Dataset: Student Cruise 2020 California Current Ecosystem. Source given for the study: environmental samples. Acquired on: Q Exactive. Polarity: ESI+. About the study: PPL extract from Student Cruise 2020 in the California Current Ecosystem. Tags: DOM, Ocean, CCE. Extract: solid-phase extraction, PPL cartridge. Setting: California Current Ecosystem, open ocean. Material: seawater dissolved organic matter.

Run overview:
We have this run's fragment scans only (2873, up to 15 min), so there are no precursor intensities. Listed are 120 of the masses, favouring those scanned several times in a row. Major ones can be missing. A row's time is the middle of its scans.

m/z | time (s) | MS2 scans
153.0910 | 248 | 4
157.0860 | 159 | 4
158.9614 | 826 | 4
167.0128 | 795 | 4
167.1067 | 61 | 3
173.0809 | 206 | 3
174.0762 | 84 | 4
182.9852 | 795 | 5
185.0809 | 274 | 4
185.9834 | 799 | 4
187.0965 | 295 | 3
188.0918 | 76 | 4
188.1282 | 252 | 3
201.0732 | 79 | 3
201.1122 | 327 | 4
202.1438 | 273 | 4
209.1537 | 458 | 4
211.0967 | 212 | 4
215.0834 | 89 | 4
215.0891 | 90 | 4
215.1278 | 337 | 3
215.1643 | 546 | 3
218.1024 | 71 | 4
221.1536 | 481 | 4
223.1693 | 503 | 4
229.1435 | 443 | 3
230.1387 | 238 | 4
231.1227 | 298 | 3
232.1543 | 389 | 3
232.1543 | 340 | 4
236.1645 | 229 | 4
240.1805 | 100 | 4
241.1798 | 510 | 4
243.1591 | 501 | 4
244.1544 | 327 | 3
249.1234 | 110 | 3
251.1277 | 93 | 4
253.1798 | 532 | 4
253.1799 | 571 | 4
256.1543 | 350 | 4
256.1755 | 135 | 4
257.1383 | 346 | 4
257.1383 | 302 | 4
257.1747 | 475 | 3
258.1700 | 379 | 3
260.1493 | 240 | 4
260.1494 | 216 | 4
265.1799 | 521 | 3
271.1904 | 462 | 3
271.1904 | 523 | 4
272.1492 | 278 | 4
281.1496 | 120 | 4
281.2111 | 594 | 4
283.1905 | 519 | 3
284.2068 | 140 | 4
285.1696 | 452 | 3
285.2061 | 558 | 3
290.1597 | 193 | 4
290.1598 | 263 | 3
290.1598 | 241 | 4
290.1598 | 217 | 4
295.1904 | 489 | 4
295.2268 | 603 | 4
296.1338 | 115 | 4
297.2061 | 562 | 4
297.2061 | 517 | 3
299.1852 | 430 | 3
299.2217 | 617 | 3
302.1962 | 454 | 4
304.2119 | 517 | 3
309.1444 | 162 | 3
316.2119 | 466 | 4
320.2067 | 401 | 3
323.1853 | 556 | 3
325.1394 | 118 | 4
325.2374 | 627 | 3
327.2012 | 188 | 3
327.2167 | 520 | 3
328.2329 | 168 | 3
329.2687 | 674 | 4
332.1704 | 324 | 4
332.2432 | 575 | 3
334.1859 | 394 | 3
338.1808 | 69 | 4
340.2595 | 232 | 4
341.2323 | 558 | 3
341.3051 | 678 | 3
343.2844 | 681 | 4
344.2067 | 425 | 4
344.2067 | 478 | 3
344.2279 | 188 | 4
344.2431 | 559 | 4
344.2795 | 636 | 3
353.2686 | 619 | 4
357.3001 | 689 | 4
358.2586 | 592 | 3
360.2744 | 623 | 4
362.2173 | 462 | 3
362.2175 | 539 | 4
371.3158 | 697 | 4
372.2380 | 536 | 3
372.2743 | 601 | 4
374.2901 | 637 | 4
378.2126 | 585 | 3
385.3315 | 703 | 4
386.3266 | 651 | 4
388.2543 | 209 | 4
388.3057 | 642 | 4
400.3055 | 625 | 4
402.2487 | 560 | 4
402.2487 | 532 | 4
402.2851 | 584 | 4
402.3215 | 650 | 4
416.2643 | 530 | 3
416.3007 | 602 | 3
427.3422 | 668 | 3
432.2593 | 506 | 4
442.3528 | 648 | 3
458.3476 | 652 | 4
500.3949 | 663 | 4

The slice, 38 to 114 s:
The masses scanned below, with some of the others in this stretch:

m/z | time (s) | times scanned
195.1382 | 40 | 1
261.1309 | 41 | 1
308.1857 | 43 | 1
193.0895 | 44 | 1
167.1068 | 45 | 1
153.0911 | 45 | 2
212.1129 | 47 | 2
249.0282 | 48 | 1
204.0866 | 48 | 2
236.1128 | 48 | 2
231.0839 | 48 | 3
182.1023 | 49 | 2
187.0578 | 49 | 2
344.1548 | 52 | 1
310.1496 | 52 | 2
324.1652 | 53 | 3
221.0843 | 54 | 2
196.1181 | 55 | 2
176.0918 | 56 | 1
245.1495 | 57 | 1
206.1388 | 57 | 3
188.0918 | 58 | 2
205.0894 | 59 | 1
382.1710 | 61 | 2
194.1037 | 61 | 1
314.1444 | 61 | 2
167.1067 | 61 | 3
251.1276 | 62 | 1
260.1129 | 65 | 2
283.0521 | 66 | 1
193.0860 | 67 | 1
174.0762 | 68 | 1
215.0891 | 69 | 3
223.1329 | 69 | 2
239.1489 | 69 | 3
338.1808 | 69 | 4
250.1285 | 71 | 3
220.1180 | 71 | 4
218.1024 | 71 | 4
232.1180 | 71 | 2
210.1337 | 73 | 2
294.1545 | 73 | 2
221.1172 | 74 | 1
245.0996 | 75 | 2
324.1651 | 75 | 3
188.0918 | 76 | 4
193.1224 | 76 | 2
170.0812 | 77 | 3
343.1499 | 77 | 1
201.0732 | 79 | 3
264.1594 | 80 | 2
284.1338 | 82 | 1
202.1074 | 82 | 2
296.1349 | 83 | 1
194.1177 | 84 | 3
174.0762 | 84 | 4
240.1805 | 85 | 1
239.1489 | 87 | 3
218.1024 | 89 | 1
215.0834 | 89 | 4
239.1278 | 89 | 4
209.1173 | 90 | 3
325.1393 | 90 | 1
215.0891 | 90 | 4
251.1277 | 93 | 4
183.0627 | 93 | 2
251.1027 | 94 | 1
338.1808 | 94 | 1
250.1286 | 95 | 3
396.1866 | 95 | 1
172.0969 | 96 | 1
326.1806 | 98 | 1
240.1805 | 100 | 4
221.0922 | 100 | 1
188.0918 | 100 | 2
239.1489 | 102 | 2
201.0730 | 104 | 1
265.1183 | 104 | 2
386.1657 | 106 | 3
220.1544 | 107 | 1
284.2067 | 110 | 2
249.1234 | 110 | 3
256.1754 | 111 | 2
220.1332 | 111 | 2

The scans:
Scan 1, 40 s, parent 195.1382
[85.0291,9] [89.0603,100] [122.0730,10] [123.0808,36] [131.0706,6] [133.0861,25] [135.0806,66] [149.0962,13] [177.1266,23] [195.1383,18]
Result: Likely formula C12H18O2 ([M+H]+, ion C12H19O2+).
Fragment ions:
m/z 195.1383 C12H19O2+ precursor
m/z 149.0962 C10H13O+ (loss of C2H6O)
m/z 85.0291 C4H5O2+ (loss of C8H14)

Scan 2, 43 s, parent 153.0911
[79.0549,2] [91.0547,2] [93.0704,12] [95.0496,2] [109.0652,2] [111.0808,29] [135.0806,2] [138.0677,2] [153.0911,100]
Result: Ion formula C9H13O2+; adduct and structure open.
Fragment ions:
m/z 153.0911 C9H13O2+ precursor
m/z 111.0808 C7H11O+ (loss of C2H2O)
m/z 109.0652 C7H9O+ (loss of C2H4O)
m/z 95.0496 C6H7O+ (loss of C3H6O)
m/z 93.0704 C7H9+ (loss of C2H4O2)
m/z 91.0547 C7H7+ (loss of C2H6O2)
m/z 79.0549 C6H7+ (loss of C3H6O2)

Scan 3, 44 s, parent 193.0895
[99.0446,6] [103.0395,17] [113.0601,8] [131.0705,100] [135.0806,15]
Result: Likely formula C8H17O3S ([M]+, ion C8H17O3S+).
Structure candidates for C8H17O3S [M]+, most likely first:
COC(=O)CC(O)CC[S+](C)C (in silico) (0.14)
none of these (0.86)
Fragment ions:
m/z 131.0705 C6H11O3+ (loss of C2H6S)
m/z 113.0601 C6H9O2+
m/z 103.0395 C4H7O3+ (loss of C4H10S)
m/z 99.0446 C5H7O2+

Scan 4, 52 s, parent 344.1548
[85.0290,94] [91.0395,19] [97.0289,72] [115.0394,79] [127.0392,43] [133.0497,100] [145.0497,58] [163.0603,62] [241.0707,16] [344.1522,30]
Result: Likely formula C12H22O10 ([M+NH4]+, ion C12H26NO10+). Class: Organooxygen compounds.
Fragment ions:
m/z 344.1522 C12H26NO10+ precursor
m/z 241.0707 C11H13O6+
m/z 163.0603 C6H11O5+ (loss of C6H15NO5)
m/z 145.0497 C6H9O4+
m/z 133.0497 C5H9O4+
m/z 127.0392 C6H7O3+
m/z 115.0394 C5H7O3+
m/z 97.0289 C5H5O2+
m/z 91.0395 C3H7O3+
m/z 85.0290 C4H5O2+

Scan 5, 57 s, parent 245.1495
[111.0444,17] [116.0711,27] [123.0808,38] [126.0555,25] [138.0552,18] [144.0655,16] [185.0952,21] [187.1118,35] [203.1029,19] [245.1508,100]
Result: Best ion formula, uncertain: C11H21N2O4+.
Fragment ions:
m/z 245.1508 C11H21N2O4+ precursor
m/z 203.1029 C8H15N2O4+ (loss of C3H6)
m/z 144.0655 C6H10NO3+ (loss of C5H11NO)
m/z 126.0555 C6H8NO2+ (loss of C5H13NO2)
m/z 116.0711 C5H10NO2+ (loss of C6H11NO2)
m/z 111.0444 C6H7O2+ (loss of C5H14N2O2)

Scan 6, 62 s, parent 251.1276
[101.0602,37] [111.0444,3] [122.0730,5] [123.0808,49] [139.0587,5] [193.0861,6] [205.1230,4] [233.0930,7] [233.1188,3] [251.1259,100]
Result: Candidate ion formulas, none certain: C14H19O4+ 0.93. If right, neutral C14H18O4, [M+H]+. If C14H19O4+: assigned ions: 233.1188 C14H17O3+, 205.1230 C13H17O2+, 193.0861 C11H13O3+, 111.0444 C6H7O2+, 101.0602 C5H9O2+. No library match.

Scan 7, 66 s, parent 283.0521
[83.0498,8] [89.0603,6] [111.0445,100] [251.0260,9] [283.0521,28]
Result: Precursor ion composition C17H12ClO2+; no structure assigned.
Fragment ions:
m/z 283.0521 C17H12ClO2+ precursor
m/z 251.0260 C16H8ClO+ (loss of CH4O)
m/z 111.0445 C6H7O2+ (loss of C11H5Cl)
m/z 83.0498 C5H7O+

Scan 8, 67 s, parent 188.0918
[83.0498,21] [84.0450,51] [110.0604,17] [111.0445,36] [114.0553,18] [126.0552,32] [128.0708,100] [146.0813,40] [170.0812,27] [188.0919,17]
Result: Ion formula C8H14NO4+; adduct and structure open. Class: Organooxygen compounds. May be an in-source fragment.
Fragment ions:
m/z 188.0919 C8H14NO4+ precursor
m/z 170.0812 C8H12NO3+ (loss of H2O)
m/z 146.0813 C6H12NO3+ (loss of C2H2O)
m/z 128.0708 C6H10NO2+ (loss of C2H4O2)
m/z 126.0552 C6H8NO2+ (loss of C2H6O2)
m/z 114.0553 C5H8NO2+ (loss of C3H6O2)
m/z 111.0445 C6H7O2+ (loss of C2H7NO2)
m/z 110.0604 C6H8NO+ (loss of C2H6O3)
m/z 84.0450 C4H6NO+ (loss of C4H8O3)
m/z 83.0498 C5H7O+ (loss of C3H7NO3)

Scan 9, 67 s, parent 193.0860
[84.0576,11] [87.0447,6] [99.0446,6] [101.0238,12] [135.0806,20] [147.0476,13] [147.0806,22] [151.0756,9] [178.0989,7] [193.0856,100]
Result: Ion formula C11H13O3+; adduct and structure open.
Fragment ions:
m/z 193.0856 C11H13O3+ precursor
m/z 151.0756 C9H11O2+ (loss of C2H2O)
m/z 147.0806 C10H11O+ (loss of CH2O2)
m/z 101.0238 C4H5O3+ (loss of C7H8)
m/z 99.0446 C5H7O2+ (loss of C6H6O)
m/z 87.0447 C4H7O2+ (loss of C7H6O)

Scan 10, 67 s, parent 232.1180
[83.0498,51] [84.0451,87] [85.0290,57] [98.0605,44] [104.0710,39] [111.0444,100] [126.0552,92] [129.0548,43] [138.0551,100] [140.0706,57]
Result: Ion formula C10H18NO5+; adduct and structure open.
Fragment ions:
m/z 140.0706 C7H10NO2+ (loss of C3H8O3)
m/z 138.0551 C7H8NO2+
m/z 129.0548 C6H9O3+ (loss of C4H9NO2)
m/z 126.0552 C6H8NO2+ (loss of C4H10O3)
m/z 111.0444 C6H7O2+ (loss of C4H11NO3)
m/z 104.0710 C4H10NO2+ (loss of C6H8O3)
m/z 98.0605 C5H8NO+ (loss of C5H10O4)
m/z 85.0290 C4H5O2+ (loss of C6H13NO3)
m/z 84.0451 C4H6NO+ (loss of C6H12O4)
m/z 83.0498 C5H7O+ (loss of C5H11NO4)

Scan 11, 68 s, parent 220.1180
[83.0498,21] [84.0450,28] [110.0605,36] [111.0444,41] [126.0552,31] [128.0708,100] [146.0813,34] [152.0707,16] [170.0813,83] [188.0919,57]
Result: Likely formula C9H17NO5 ([M+H]+, ion C9H18NO5+). Class: Organooxygen compounds.
Fragment ions:
m/z 188.0919 C8H14NO4+ (loss of CH4O)
m/z 170.0813 C8H12NO3+
m/z 152.0707 C8H10NO2+
m/z 146.0813 C6H12NO3+ (loss of C3H6O2)
m/z 128.0708 C6H10NO2+ (loss of C3H8O3)
m/z 126.0552 C6H8NO2+
m/z 111.0444 C6H7O2+
m/z 110.0605 C6H8NO+
m/z 84.0450 C4H6NO+ (loss of C5H12O4)
m/z 83.0498 C5H7O+ (loss of C4H11NO4)

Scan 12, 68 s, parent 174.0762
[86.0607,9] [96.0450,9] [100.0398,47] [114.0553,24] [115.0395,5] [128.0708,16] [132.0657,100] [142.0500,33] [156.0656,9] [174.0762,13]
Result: Likely formula C7H11NO4 ([M+H]+, ion C7H12NO4+).
Fragment ions:
m/z 174.0762 C7H12NO4+ precursor
m/z 156.0656 C7H10NO3+ (loss of H2O)
m/z 142.0500 C6H8NO3+ (loss of CH4O)
m/z 132.0657 C5H10NO3+ (loss of C2H2O)
m/z 128.0708 C6H10NO2+ (loss of CH2O2)
m/z 115.0395 C5H7O3+ (loss of C2H5NO)
m/z 114.0553 C5H8NO2+ (loss of C2H4O2)
m/z 100.0398 C4H6NO2+ (loss of C3H6O2)
m/z 96.0450 C5H6NO+ (loss of C2H6O3)
m/z 86.0607 C4H8NO+ (loss of C3H4O3)

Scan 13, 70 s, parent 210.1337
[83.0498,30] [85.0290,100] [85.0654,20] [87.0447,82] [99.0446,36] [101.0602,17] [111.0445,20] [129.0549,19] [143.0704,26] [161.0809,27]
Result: Likely formula C8H16O5 ([M+NH4]+, ion C8H20NO5+). Class: Organooxygen compounds.
Fragment ions:
m/z 161.0809 C7H13O4+
m/z 143.0704 C7H11O3+
m/z 129.0549 C6H9O3+
m/z 111.0445 C6H7O2+
m/z 101.0602 C5H9O2+
m/z 99.0446 C5H7O2+
m/z 87.0447 C4H7O2+
m/z 85.0654 C5H9O+
m/z 85.0290 C4H5O2+
m/z 83.0498 C5H7O+

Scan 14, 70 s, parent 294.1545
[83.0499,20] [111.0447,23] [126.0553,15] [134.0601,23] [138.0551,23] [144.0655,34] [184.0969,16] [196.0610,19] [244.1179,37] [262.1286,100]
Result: Likely formula C12H23NO7 ([M+H]+, ion C12H24NO7+). Class: Organooxygen compounds.
Fragment ions:
m/z 262.1286 C11H20NO6+ (loss of CH4O)
m/z 244.1179 C11H18NO5+
m/z 196.0610 C9H10NO4+
m/z 184.0969 C9H14NO3+
m/z 144.0655 C6H10NO3+ (loss of C6H14O4)
m/z 138.0551 C7H8NO2+
m/z 134.0601 C8H8NO+
m/z 126.0553 C6H8NO2+
m/z 111.0447 C6H7O2+
m/z 83.0499 C5H7O+

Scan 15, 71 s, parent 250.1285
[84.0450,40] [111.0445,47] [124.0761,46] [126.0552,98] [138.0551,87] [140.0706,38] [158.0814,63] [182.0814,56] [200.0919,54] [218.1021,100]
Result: Likely formula C10H19NO6 ([M+H]+, ion C10H20NO6+). Class: Organooxygen compounds.
Fragment ions:
m/z 218.1021 C9H16NO5+ (loss of CH4O)
m/z 200.0919 C9H14NO4+
m/z 182.0814 C9H12NO3+
m/z 158.0814 C7H12NO3+ (loss of C3H8O3)
m/z 140.0706 C7H10NO2+
m/z 138.0551 C7H8NO2+
m/z 126.0552 C6H8NO2+
m/z 124.0761 C7H10NO+
m/z 111.0445 C6H7O2+
m/z 84.0450 C4H6NO+ (loss of C6H14O5)

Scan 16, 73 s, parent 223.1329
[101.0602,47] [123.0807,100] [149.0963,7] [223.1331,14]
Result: Ion formula C13H19O3+; adduct and structure open.
Fragment ions:
m/z 223.1331 C13H19O3+ precursor
m/z 149.0963 C10H13O+ (loss of C3H6O2)
m/z 101.0602 C5H9O2+ (loss of C8H10O)

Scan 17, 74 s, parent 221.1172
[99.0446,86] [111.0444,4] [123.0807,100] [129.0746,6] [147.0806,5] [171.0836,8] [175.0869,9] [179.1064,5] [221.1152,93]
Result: Candidate ion formulas, none certain: C13H17O3+ 0.88. If C13H17O3+: fragment formulas: 179.1064 C11H15O2+, 147.0806 C10H11O+, 111.0444 C6H7O2+, 99.0446 C5H7O2+. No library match.

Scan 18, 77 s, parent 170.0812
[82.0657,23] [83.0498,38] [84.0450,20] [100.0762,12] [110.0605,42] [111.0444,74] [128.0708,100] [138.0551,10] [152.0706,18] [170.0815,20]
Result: Ion formula C8H12NO3+; adduct and structure open. May be an in-source fragment.
Fragment ions:
m/z 170.0815 C8H12NO3+ precursor
m/z 152.0706 C8H10NO2+ (loss of H2O)
m/z 138.0551 C7H8NO2+ (loss of CH4O)
m/z 128.0708 C6H10NO2+ (loss of C2H2O)
m/z 111.0444 C6H7O2+ (loss of C2H5NO)
m/z 110.0605 C6H8NO+ (loss of C2H4O2)
m/z 100.0762 C5H10NO+ (loss of C3H2O2)
m/z 84.0450 C4H6NO+ (loss of C4H6O2)
m/z 83.0498 C5H7O+ (loss of C3H5NO2)
m/z 82.0657 C5H8N+ (loss of C3H4O3)

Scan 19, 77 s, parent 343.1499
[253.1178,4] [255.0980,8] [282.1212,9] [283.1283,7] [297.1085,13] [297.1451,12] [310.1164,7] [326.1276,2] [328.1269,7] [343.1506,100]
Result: Likely formula C15H22N2O7 ([M+H]+, ion C15H23N2O7+). Class: Carboxylic acids and derivatives.
Fragment ions:
m/z 343.1506 C15H23N2O7+ precursor
m/z 328.1269 C14H20N2O7+•
m/z 310.1164 C14H18N2O6+•
m/z 297.1451 C14H21N2O5+ (loss of CH2O2)
m/z 297.1085 C13H17N2O6+ (loss of C2H6O)
m/z 282.1212 C13H18N2O5+•
m/z 255.0980 C11H15N2O5+ (loss of C4H8O2)

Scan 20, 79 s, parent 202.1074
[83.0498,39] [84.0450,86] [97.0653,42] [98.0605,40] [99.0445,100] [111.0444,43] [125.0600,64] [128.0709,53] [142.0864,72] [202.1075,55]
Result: Ion formula C9H16NO4+; adduct and structure open. May be an in-source fragment.
Fragment ions:
m/z 202.1075 C9H16NO4+ precursor
m/z 142.0864 C7H12NO2+ (loss of C2H4O2)
m/z 128.0709 C6H10NO2+ (loss of C3H6O2)
m/z 125.0600 C7H9O2+ (loss of C2H7NO2)
m/z 111.0444 C6H7O2+ (loss of C3H9NO2)
m/z 99.0445 C5H7O2+ (loss of C4H9NO2)
m/z 98.0605 C5H8NO+ (loss of C4H8O3)
m/z 97.0653 C6H9O+ (loss of C3H7NO3)
m/z 84.0450 C4H6NO+ (loss of C5H10O3)
m/z 83.0498 C5H7O+ (loss of C4H9NO3)

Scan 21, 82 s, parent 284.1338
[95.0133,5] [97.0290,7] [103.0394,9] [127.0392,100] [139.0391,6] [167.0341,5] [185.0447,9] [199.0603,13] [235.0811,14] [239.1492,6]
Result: Likely formula C10H18O8 ([M+NH4]+, ion C10H22NO8+). Class: Organooxygen compounds.
Structure candidates for C10H18O8 [M+NH4]+, most likely first:
COC(=O)C1(OC)CC(O)C(O)C(C(O)CO)O1 (in silico) (0.16)
COC1(C(=O)O)CC(O)CC(C(O)C(O)CO)O1 (0.04)
none of these (0.80)
Fragment ions:
m/z 235.0811 C9H15O7+
m/z 199.0603 C9H11O5+
m/z 185.0447 C8H9O5+
m/z 167.0341 C8H7O4+
m/z 139.0391 C7H7O3+
m/z 127.0392 C6H7O3+
m/z 103.0394 C4H7O3+ (loss of C6H15NO5)
m/z 97.0290 C5H5O2+
m/z 95.0133 C5H3O2+

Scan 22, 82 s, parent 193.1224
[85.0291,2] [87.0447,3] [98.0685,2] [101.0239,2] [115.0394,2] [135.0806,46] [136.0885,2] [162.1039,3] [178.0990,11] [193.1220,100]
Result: Ion formula C12H17O2+; adduct and structure open.
Fragment ions:
m/z 193.1220 C12H17O2+ precursor
m/z 178.0990 C11H14O2+•
m/z 87.0447 C4H7O2+ (loss of C8H10)
m/z 85.0291 C4H5O2+ (loss of C8H12)

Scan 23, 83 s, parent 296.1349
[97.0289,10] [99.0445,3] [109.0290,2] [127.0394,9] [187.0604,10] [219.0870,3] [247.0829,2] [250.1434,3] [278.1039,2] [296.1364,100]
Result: Likely formula C11H18O8 ([M+NH4]+, ion C11H22NO8+).
Fragment ions:
m/z 296.1364 C11H22NO8+ precursor
m/z 247.0829 C10H15O7+
m/z 219.0870 C9H15O6+ (loss of C2H7NO2)
m/z 187.0604 C8H11O5+
m/z 127.0394 C6H7O3+
m/z 109.0290 C6H5O2+
m/z 99.0445 C5H7O2+ (loss of C6H15NO6)
m/z 97.0289 C5H5O2+

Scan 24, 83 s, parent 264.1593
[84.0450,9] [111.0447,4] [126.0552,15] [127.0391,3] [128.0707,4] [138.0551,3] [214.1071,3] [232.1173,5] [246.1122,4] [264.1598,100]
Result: Ion formula C15H22NO3+; adduct and structure open.
Fragment ions:
m/z 264.1598 C15H22NO3+ precursor
m/z 138.0551 C7H8NO2+ (loss of C8H14O)
m/z 128.0707 C6H10NO2+ (loss of C9H12O)
m/z 127.0391 C6H7O3+ (loss of C9H15N)
m/z 126.0552 C6H8NO2+ (loss of C9H14O)
m/z 111.0447 C6H7O2+ (loss of C9H15NO)
m/z 84.0450 C4H6NO+ (loss of C11H16O2)

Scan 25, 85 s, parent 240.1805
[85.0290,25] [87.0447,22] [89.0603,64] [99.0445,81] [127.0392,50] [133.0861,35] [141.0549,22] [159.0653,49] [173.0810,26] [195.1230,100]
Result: Likely formula C10H22O5 ([M+NH4]+, ion C10H26NO5+).
Fragment ions:
m/z 195.1230 C8H19O5+ (loss of C2H7N)
m/z 99.0445 C5H7O2+
m/z 89.0603 C4H9O2+
m/z 87.0447 C4H7O2+
m/z 85.0290 C4H5O2+

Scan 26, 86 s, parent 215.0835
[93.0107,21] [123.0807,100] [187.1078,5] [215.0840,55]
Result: Candidate ion formulas, none certain: C11H16ClO2+ 0.59. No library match.

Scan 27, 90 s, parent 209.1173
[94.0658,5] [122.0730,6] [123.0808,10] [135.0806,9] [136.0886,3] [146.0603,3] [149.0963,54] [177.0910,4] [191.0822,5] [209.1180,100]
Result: Likely formula C12H16O3 ([M+H]+, ion C12H17O3+).
Fragment ions:
m/z 209.1180 C12H17O3+ precursor
m/z 177.0910 C11H13O2+ (loss of CH4O)
m/z 149.0963 C10H13O+ (loss of C2H4O2)
m/z 122.0730 C8H10O+•

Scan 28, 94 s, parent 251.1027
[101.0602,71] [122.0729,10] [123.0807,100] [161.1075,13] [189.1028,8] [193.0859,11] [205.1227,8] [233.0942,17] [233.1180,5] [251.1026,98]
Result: Ion formula C12H15N2O4+; adduct and structure open.
Fragment ions:
m/z 251.1026 C12H15N2O4+ precursor
m/z 193.0859 C11H13O3+ (loss of CH2N2O)
m/z 189.1028 C11H13N2O+ (loss of CH2O3)
m/z 161.1075 C10H13N2+ (loss of C2H2O4)
m/z 122.0729 C8H10O+•
m/z 101.0602 C5H9O2+ (loss of C7H6N2O2)

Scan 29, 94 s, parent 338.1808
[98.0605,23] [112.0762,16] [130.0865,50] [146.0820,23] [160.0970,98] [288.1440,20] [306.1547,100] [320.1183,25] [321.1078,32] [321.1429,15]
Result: Likely formula C14H27NO8 ([M+H]+, ion C14H28NO8+). Class: Organooxygen compounds.
Fragment ions:
m/z 306.1547 C13H24NO7+ (loss of CH4O)
m/z 160.0970 C7H14NO3+ (loss of C7H14O5)
m/z 146.0820 C6H12NO3+ (loss of C8H16O5)
m/z 130.0865 C6H12NO2+
m/z 112.0762 C6H10NO+
m/z 98.0605 C5H8NO+

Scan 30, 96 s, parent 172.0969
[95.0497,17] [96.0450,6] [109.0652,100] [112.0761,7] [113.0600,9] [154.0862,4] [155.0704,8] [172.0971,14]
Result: Ion formula C8H14NO3+; adduct and structure open.
Structure candidates for C8H10O3 [M+NH4]+, most likely first:
(2-methylfuran-3-yl)methyl acetate, CC(=O)OCc1ccoc1C (0.19)
none of these (0.81)
Fragment ions:
m/z 172.0971 C8H14NO3+ precursor
m/z 155.0704 C8H11O3+ (loss of NH3)
m/z 154.0862 C8H12NO2+ (loss of H2O)
m/z 113.0600 C6H9O2+ (loss of C2H5NO)
m/z 112.0761 C6H10NO+ (loss of C2H4O2)
m/z 109.0652 C7H9O+ (loss of CH5NO2)
m/z 96.0450 C5H6NO+ (loss of C3H8O2)
m/z 95.0497 C6H7O+ (loss of C2H7NO2)

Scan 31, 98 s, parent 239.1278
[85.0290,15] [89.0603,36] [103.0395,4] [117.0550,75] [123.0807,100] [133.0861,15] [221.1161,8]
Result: Likely formula C13H18O4 ([M+H]+, ion C13H19O4+).
Fragment ions:
m/z 117.0550 C5H9O3+ (loss of C8H10O)
m/z 103.0395 C4H7O3+ (loss of C9H12O)
m/z 89.0603 C4H9O2+ (loss of C9H10O2)
m/z 85.0290 C4H5O2+ (loss of C9H14O2)

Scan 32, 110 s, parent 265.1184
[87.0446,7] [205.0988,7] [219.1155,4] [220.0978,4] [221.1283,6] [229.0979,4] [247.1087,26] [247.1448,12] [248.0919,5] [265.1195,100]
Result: Ion formula C13H17N2O4+; adduct and structure open.
Fragment ions:
m/z 265.1195 C13H17N2O4+ precursor
m/z 248.0919 C13H14NO4+ (loss of NH3)
m/z 247.1087 C13H15N2O3+ (loss of H2O)
m/z 229.0979 C13H13N2O2+ (loss of 2 H2O)
m/z 221.1283 C12H17N2O2+ (loss of CO2)
m/z 220.0978 C12H14NO3+ (loss of CH3NO)
m/z 205.0988 C11H13N2O2+ (loss of C2H4O2)
m/z 87.0446 C4H7O2+ (loss of C9H10N2O2)

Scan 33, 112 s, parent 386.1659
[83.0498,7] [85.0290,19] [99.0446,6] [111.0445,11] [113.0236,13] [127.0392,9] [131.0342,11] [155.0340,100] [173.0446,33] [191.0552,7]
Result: Likely formula C14H24O11 ([M+NH4]+, ion C14H28NO11+). Class: Organooxygen compounds.
Fragment ions:
m/z 191.0552 C7H11O6+ (loss of C7H17NO5)
m/z 173.0446 C7H9O5+
m/z 155.0340 C7H7O4+
m/z 131.0342 C5H7O4+
m/z 127.0392 C6H7O3+
m/z 113.0236 C5H5O3+
m/z 111.0445 C6H7O2+
m/z 99.0446 C5H7O2+
m/z 85.0290 C4H5O2+
m/z 83.0498 C5H7O+

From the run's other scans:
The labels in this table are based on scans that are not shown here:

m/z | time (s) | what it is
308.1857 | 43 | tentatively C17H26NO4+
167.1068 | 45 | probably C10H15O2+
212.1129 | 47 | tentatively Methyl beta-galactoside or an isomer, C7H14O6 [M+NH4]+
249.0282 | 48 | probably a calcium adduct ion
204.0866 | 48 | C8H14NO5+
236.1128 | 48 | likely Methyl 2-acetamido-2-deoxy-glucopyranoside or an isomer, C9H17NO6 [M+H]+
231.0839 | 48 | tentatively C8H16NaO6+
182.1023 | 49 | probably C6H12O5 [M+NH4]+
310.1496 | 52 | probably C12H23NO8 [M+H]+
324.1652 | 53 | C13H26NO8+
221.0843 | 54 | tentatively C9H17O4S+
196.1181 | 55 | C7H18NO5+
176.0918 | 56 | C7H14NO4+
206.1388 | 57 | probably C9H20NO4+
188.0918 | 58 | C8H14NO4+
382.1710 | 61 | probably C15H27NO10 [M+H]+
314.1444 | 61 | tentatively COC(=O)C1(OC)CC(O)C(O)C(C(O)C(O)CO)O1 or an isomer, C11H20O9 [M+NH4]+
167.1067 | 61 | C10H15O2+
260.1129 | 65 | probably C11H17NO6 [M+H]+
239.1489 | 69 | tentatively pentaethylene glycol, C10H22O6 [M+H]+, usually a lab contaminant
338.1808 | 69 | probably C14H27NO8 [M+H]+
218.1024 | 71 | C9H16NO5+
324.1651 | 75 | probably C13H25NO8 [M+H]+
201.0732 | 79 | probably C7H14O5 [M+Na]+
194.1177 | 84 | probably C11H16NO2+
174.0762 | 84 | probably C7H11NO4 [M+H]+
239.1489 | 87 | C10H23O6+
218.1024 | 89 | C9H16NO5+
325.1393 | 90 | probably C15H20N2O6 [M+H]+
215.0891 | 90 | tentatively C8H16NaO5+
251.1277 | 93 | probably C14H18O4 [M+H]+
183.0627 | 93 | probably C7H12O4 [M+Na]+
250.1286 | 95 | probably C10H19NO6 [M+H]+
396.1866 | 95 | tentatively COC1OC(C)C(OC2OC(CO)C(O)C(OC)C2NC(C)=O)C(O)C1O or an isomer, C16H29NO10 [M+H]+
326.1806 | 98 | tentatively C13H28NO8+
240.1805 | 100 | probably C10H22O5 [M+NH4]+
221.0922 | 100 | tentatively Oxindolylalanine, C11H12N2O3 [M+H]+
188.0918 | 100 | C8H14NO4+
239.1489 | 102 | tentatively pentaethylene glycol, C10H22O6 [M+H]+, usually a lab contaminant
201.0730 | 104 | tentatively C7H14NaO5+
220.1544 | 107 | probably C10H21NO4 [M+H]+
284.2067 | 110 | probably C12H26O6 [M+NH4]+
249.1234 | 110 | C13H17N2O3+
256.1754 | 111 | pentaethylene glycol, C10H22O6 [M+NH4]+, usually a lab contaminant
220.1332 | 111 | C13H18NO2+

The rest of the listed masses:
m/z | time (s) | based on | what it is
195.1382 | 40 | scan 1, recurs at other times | probably C12H18O2 [M+H]+ (perhaps background, or a peak's tail)
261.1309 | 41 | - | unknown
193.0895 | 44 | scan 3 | probably C8H17O3S [M]+
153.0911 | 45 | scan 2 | C9H13O2+
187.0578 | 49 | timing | probably [M+Na]+ of the molecule that gives 182.1023 (C6H12O5)
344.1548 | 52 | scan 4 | probably C12H22O10 [M+NH4]+
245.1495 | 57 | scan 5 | tentatively C11H21N2O4+
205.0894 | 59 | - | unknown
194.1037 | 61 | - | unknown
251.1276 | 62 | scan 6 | unknown
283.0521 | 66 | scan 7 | C17H12ClO2+
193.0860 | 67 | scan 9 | C11H13O3+
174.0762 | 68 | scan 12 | probably C7H11NO4 [M+H]+
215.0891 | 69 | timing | probably [M+Na]+ of the molecule that gives 210.1337 (C8H16O5)
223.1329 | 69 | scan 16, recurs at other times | C13H19O3+ (perhaps background, or a peak's tail)
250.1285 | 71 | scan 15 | probably C10H19NO6 [M+H]+
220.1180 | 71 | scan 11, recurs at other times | probably C9H17NO5 [M+H]+ (perhaps background, or a peak's tail)
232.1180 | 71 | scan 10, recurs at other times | C10H18NO5+ (perhaps background, or a peak's tail)
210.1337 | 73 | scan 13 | probably C8H16O5 [M+NH4]+
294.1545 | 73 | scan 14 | probably C12H23NO7 [M+H]+
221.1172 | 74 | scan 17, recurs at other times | unknown (perhaps background, or a peak's tail)
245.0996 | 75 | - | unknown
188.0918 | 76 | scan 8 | C8H14NO4+
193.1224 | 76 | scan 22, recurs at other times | C12H17O2+ (perhaps background, or a peak's tail)
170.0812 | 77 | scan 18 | C8H12NO3+
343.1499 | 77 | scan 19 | probably C15H22N2O7 [M+H]+
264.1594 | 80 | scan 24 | C15H22NO3+
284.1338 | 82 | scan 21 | probably C10H18O8 [M+NH4]+
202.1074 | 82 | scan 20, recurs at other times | C9H16NO4+ (perhaps background, or a peak's tail)
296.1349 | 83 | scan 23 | probably C11H18O8 [M+NH4]+
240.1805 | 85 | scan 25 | probably C10H22O5 [M+NH4]+
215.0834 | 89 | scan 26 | unknown
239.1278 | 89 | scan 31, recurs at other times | probably C13H18O4 [M+H]+ (perhaps background, or a peak's tail)
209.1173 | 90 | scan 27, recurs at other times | probably C12H16O3 [M+H]+ (perhaps background, or a peak's tail)
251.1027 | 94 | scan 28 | C12H15N2O4+
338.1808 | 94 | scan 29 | probably C14H27NO8 [M+H]+
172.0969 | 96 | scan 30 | C8H14NO3+
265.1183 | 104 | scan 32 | C13H17N2O4+
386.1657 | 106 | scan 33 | probably C14H24O11 [M+NH4]+

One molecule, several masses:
- At 49 s, 2 masses probably come from one molecule, C6H12O5: 182.1023 [M+NH4]+ and 187.0578 [M+Na]+.
- At 73 s, 2 masses probably come from one molecule, C8H16O5: 210.1337 [M+NH4]+ and 215.0891 [M+Na]+.